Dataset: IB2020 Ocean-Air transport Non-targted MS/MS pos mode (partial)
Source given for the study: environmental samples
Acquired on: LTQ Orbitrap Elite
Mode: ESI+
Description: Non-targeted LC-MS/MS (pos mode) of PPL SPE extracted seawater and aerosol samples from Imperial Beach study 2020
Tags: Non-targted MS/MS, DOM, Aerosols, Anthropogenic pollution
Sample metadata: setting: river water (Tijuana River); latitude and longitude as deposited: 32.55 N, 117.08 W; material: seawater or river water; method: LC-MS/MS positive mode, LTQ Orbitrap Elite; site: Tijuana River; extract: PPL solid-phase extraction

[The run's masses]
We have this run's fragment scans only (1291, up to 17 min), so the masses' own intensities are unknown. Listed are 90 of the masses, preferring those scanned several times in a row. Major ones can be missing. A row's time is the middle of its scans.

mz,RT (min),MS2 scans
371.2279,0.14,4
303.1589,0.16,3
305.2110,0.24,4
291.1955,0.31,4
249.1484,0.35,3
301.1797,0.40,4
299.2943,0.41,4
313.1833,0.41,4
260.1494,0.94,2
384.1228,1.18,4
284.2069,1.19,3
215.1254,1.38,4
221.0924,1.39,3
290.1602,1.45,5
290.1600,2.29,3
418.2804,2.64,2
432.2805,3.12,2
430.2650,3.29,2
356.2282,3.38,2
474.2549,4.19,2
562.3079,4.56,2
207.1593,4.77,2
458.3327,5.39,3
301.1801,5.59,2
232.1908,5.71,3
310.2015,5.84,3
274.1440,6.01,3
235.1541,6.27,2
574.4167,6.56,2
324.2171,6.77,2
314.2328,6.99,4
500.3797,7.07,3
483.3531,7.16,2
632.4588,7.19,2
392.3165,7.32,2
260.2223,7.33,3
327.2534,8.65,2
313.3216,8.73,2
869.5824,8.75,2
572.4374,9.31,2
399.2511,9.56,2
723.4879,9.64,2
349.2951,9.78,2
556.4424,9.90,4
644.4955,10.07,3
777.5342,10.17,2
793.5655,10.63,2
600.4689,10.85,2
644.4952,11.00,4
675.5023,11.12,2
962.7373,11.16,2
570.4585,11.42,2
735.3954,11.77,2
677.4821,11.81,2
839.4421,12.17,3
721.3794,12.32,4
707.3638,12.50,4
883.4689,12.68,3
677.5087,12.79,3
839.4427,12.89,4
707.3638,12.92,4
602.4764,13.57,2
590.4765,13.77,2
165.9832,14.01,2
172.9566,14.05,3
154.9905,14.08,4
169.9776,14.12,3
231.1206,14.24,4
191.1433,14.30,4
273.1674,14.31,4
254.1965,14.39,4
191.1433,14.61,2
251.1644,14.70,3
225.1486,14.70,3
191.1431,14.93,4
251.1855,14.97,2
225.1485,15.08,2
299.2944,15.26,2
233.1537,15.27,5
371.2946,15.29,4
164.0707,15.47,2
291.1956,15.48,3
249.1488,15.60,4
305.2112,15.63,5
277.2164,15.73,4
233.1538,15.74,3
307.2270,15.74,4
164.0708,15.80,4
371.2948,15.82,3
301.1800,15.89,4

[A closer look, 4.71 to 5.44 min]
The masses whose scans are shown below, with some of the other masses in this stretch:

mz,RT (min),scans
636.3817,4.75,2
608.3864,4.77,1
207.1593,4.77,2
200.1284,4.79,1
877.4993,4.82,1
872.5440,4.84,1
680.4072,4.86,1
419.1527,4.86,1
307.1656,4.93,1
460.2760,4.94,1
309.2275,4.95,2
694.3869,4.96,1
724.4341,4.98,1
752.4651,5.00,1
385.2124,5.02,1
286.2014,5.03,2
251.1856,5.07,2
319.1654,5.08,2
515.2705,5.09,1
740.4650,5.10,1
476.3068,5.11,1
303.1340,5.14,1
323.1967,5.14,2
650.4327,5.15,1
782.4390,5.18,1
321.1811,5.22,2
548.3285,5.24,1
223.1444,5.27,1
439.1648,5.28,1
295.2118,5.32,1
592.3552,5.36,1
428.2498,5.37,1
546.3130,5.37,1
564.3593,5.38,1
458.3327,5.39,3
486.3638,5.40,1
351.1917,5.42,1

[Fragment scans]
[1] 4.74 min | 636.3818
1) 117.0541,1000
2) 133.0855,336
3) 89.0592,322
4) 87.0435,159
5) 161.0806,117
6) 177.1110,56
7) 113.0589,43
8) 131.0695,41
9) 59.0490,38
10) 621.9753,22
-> [M+NH4]+ of C27H54O15, probably COC(=O)COCCOCCOCCOCCOCCOCCOCCOCCOCCOCCOCCOCCO. (p = 0.73). Class: Carboxylic acids and derivatives.
Chance of each structure for C27H54O15 [M+NH4]+:
  COC(=O)COCCOCCOCCOCCOCCOCCOCCOCCOCCOCCOCCOCCO (73%)
  O=C(O)CCOCCOCCOCCOCCOCCOCCOCCOCCOCCOCCOCCOCCO (6%)
  something else (21%)

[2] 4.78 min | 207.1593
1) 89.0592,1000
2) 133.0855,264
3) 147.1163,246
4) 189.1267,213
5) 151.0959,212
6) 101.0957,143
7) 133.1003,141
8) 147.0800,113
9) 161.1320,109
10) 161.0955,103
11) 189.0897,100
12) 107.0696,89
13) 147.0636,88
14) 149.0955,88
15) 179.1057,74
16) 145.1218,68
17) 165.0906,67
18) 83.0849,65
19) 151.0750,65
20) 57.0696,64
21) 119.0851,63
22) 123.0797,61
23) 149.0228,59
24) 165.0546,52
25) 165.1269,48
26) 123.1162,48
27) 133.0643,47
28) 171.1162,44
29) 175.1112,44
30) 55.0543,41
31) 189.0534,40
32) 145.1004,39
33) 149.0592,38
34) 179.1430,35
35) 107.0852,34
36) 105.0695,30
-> Precursor loses C4H8 to 151.0959. [M+H]+ of C10H22O4; a weak lead is Triethylene glycol monobutyl ether, CCCCOCCOCCOCCO or something close to it. (p = 0.61) Class: Organooxygen compounds.

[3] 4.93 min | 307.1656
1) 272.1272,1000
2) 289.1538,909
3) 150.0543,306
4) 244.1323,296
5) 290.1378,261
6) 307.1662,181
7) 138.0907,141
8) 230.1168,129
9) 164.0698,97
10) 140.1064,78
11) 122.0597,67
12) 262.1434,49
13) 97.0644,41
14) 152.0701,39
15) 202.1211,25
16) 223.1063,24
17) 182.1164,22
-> The ion is C16H23N2O4+. (p = 0.98)

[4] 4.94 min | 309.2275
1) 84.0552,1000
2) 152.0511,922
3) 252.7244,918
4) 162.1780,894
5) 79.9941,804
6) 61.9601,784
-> Tentative composition C15H33O6+. A better scan would help confirm this.

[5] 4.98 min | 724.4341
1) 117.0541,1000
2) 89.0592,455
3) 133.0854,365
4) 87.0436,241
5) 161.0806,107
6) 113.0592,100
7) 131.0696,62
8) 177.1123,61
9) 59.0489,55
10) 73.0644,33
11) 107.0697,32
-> C31H66NO17+; most likely C31H62O17 as [M+NH4]+. No structure assigned. (p = 0.96). Class: Carboxylic acids and derivatives.
Chance of each structure for C31H62O17 [M+NH4]+:
  COC(=O)COCCOCCOCCOCCOCCOCCOCCOCCOCCOCCOCCOCCOCCOCCO (44%)
  O=C(O)CCOCCOCCOCCOCCOCCOCCOCCOCCOCCOCCOCCOCCOCCOCCO (9%)
  something else (47%)

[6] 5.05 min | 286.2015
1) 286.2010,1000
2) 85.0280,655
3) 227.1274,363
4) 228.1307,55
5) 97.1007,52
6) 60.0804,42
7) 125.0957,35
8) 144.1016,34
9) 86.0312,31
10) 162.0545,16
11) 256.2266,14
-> The ion is C15H28NO4+. (p = 1.00) Class: Fatty Acyls.

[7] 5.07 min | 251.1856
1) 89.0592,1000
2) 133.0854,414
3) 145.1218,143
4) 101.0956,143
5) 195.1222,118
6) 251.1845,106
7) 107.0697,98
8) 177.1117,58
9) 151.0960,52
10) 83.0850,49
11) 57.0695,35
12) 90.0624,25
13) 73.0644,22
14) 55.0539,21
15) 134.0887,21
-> Level 2: Tetraethyleneglycol monobutyl ether | C12H26O5 | [M+H]+ | CCCCOCCOCCOCCOCCO

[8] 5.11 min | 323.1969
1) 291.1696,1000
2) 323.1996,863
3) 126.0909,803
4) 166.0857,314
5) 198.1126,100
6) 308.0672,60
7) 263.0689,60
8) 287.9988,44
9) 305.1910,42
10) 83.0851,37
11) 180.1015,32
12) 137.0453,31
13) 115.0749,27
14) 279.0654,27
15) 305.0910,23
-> Precursor loses CH4O to 291.1696. Small ions: 166.0857 C9H12NO2+, 126.0909 C7H12NO+. Formula candidates: C17H27N2O4+, score 0.83.

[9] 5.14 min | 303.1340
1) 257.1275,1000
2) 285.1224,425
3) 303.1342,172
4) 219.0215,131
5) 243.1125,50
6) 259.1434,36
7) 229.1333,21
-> The ion is C16H19N2O4+. (p = 1.00)

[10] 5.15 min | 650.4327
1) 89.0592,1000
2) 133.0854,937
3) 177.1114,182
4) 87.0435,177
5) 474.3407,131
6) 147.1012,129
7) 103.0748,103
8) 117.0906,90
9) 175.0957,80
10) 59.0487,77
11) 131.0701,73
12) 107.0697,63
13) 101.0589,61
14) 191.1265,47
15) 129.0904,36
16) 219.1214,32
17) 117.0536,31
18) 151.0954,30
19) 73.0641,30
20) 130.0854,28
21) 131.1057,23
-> C29H64NO14+; most likely C29H60O14 as [M+NH4]+. No structure assigned. (p = 0.91) Class: Organooxygen compounds.

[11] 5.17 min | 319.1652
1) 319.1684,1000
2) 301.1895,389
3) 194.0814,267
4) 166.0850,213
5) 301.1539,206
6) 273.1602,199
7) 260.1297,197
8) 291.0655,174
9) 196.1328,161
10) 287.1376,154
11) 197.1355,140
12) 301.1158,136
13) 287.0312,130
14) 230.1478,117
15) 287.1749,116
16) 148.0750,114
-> Precursor loses H2O to 301.1539, CH4O to 287.1376. The ion is C17H23N2O4+. A better scan would help confirm this.

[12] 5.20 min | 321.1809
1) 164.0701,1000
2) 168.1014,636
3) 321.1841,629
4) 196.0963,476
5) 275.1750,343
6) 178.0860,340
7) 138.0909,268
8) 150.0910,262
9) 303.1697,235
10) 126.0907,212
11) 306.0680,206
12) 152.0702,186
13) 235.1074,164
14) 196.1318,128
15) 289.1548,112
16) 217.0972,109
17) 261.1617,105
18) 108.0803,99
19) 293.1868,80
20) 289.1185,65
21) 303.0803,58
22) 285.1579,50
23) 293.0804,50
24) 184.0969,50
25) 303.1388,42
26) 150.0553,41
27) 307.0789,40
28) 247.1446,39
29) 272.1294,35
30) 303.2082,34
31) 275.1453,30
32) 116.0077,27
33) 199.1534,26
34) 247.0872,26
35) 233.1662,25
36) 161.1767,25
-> The ion is C17H25N2O4+. (p = 0.96)

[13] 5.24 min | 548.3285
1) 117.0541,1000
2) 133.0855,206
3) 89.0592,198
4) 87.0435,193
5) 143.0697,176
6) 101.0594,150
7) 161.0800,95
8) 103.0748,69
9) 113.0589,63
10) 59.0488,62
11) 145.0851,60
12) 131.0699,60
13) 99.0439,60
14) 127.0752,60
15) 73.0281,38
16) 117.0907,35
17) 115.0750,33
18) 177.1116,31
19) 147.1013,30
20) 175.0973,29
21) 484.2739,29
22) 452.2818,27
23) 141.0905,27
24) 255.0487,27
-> C23H50NO13+; most likely C23H46O13 as [M+NH4]+. No structure assigned. (p = 0.98).
Chance of each structure for C23H46O13 [M+NH4]+:
  COC(=O)COCCOCCOCCOCCOCCOCCOCCOCCOCCOCCO (11%)
  O=C(O)CCOCCOCCOCCOCCOCCOCCOCCOCCOCCOCCO (4%)
  something else (85%)

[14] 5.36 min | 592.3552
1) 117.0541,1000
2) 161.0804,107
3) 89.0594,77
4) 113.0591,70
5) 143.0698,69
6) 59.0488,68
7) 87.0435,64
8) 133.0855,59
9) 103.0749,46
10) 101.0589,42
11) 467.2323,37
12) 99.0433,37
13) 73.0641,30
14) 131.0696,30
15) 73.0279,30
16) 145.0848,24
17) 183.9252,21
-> C25H54NO14+; most likely C25H50O14 as [M+NH4]+. No structure assigned. (p = 0.99). Class: Carboxylic acids and derivatives.
Chance of each structure for C25H50O14 [M+NH4]+:
  COC(=O)COCCOCCOCCOCCOCCOCCOCCOCCOCCOCCOCCO (47%)
  O=C(O)CCOCCOCCOCCOCCOCCOCCOCCOCCOCCOCCOCCO (22%)
  something else (31%)

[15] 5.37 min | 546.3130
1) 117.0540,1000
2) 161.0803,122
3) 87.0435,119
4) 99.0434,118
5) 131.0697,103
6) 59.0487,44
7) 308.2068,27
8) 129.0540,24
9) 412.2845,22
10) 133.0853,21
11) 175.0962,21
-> C23H48NO13+; most likely C23H44O13 as [M+NH4]+. No structure assigned. (p = 0.97). Class: Carboxylic acids and derivatives.
Chance of each structure for C23H44O13 [M+NH4]+:
  COC(=O)CCOCCOCCOCCOCCOCCOCCOCCOCCOCCC(=O)O (18%)
  COC(=O)CCOCCOCCOCCOCCOCCOCCOCCOCCOCC(=O)OC (6%)
  something else (76%)

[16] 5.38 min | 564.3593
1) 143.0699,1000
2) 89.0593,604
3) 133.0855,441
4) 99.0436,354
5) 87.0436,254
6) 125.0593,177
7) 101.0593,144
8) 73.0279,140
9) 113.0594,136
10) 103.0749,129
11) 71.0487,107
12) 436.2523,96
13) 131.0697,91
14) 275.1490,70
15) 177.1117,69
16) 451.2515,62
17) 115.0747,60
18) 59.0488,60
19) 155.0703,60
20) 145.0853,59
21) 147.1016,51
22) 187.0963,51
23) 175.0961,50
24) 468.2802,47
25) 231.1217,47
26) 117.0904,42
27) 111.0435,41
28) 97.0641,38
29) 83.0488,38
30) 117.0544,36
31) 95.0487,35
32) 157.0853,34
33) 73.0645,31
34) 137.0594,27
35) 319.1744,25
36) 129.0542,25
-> C24H54NO13+; most likely C24H50O13 as [M+NH4]+. No structure assigned. (p = 0.94). Class: Organooxygen compounds.
Chance of each structure for C24H50O13 [M+NH4]+:
  dodecaethylene glycol, OCCOCCOCCOCCOCCOCCOCCOCCOCCOCCOCCOCCO (20%)
  something else (80%)

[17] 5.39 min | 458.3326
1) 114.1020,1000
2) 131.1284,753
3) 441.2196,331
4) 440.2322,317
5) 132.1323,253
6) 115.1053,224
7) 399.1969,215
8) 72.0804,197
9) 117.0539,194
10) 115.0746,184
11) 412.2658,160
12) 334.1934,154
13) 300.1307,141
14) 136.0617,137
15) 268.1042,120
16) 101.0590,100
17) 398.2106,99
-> The ion is C21H48NO9+. A better scan would help confirm this.

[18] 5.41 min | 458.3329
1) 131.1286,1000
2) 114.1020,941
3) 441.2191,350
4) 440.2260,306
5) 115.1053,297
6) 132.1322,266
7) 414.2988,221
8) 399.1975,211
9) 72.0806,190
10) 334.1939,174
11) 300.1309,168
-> Tentative composition C21H48NO9+. A better scan would help confirm this.

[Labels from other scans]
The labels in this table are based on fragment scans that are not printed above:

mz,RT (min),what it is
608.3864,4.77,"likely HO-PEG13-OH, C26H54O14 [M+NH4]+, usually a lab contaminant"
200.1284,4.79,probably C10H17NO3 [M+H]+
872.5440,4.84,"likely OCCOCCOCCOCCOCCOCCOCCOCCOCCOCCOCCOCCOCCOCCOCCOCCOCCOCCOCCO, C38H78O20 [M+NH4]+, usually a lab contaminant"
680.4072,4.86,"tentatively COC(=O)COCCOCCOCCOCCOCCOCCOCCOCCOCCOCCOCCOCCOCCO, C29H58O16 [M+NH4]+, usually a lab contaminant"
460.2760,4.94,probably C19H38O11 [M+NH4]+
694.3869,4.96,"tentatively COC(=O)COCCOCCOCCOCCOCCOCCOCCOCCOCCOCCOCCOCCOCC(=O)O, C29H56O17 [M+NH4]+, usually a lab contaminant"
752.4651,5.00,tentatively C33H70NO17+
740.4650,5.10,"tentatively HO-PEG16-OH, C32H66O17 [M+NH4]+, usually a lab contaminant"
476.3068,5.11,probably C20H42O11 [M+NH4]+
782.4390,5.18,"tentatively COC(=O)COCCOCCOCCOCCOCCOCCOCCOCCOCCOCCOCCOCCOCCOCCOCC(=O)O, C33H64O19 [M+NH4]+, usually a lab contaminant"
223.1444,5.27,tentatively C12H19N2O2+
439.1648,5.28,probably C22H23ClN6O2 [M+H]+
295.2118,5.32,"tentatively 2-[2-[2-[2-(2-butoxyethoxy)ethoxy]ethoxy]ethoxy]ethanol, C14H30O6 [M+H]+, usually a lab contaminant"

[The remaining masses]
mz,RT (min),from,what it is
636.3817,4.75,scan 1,"likely COC(=O)COCCOCCOCCOCCOCCOCCOCCOCCOCCOCCOCCOCCO, C27H54O15 [M+NH4]+, usually a lab contaminant"
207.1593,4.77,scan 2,"tentatively Triethylene glycol monobutyl ether or an isomer, C10H22O4 [M+H]+, usually a lab contaminant"
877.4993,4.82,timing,"probably [M+Na]+ of the molecule that gives 872.5440 (C38H78O20), usually a lab contaminant"
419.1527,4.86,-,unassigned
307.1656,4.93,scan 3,C16H23N2O4+
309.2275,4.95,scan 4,tentatively C15H33O6+
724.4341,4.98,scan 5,"probably C31H62O17 [M+NH4]+, in a PEG-type series, so probably a contaminant"
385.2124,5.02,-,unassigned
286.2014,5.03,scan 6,C15H28NO4+
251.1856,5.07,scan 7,"putatively Tetraethyleneglycol monobutyl ether, C12H26O5 [M+H]+, usually a lab contaminant"
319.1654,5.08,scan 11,probably C17H23N2O4+
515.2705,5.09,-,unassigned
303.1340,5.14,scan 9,C16H19N2O4+
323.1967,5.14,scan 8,unassigned
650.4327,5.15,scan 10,probably C29H60O14 [M+NH4]+
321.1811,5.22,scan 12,C17H25N2O4+
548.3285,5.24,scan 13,probably C23H46O13 [M+NH4]+
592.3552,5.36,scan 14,probably C25H50O14 [M+NH4]+
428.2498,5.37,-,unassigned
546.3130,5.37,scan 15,probably C23H44O13 [M+NH4]+
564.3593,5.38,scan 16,probably C24H50O13 [M+NH4]+
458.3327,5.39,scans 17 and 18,probably C21H48NO9+
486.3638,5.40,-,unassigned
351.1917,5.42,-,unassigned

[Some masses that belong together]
- At 4.84 min, 2 masses probably come from one molecule, likely OCCOCCOCCOCCOCCOCCOCCOCCOCCOCCOCCOCCOCCOCCOCCOCCOCCOCCOCCO (C38H78O20), usually a lab contaminant: 872.5440 [M+NH4]+ and 877.4993 [M+Na]+.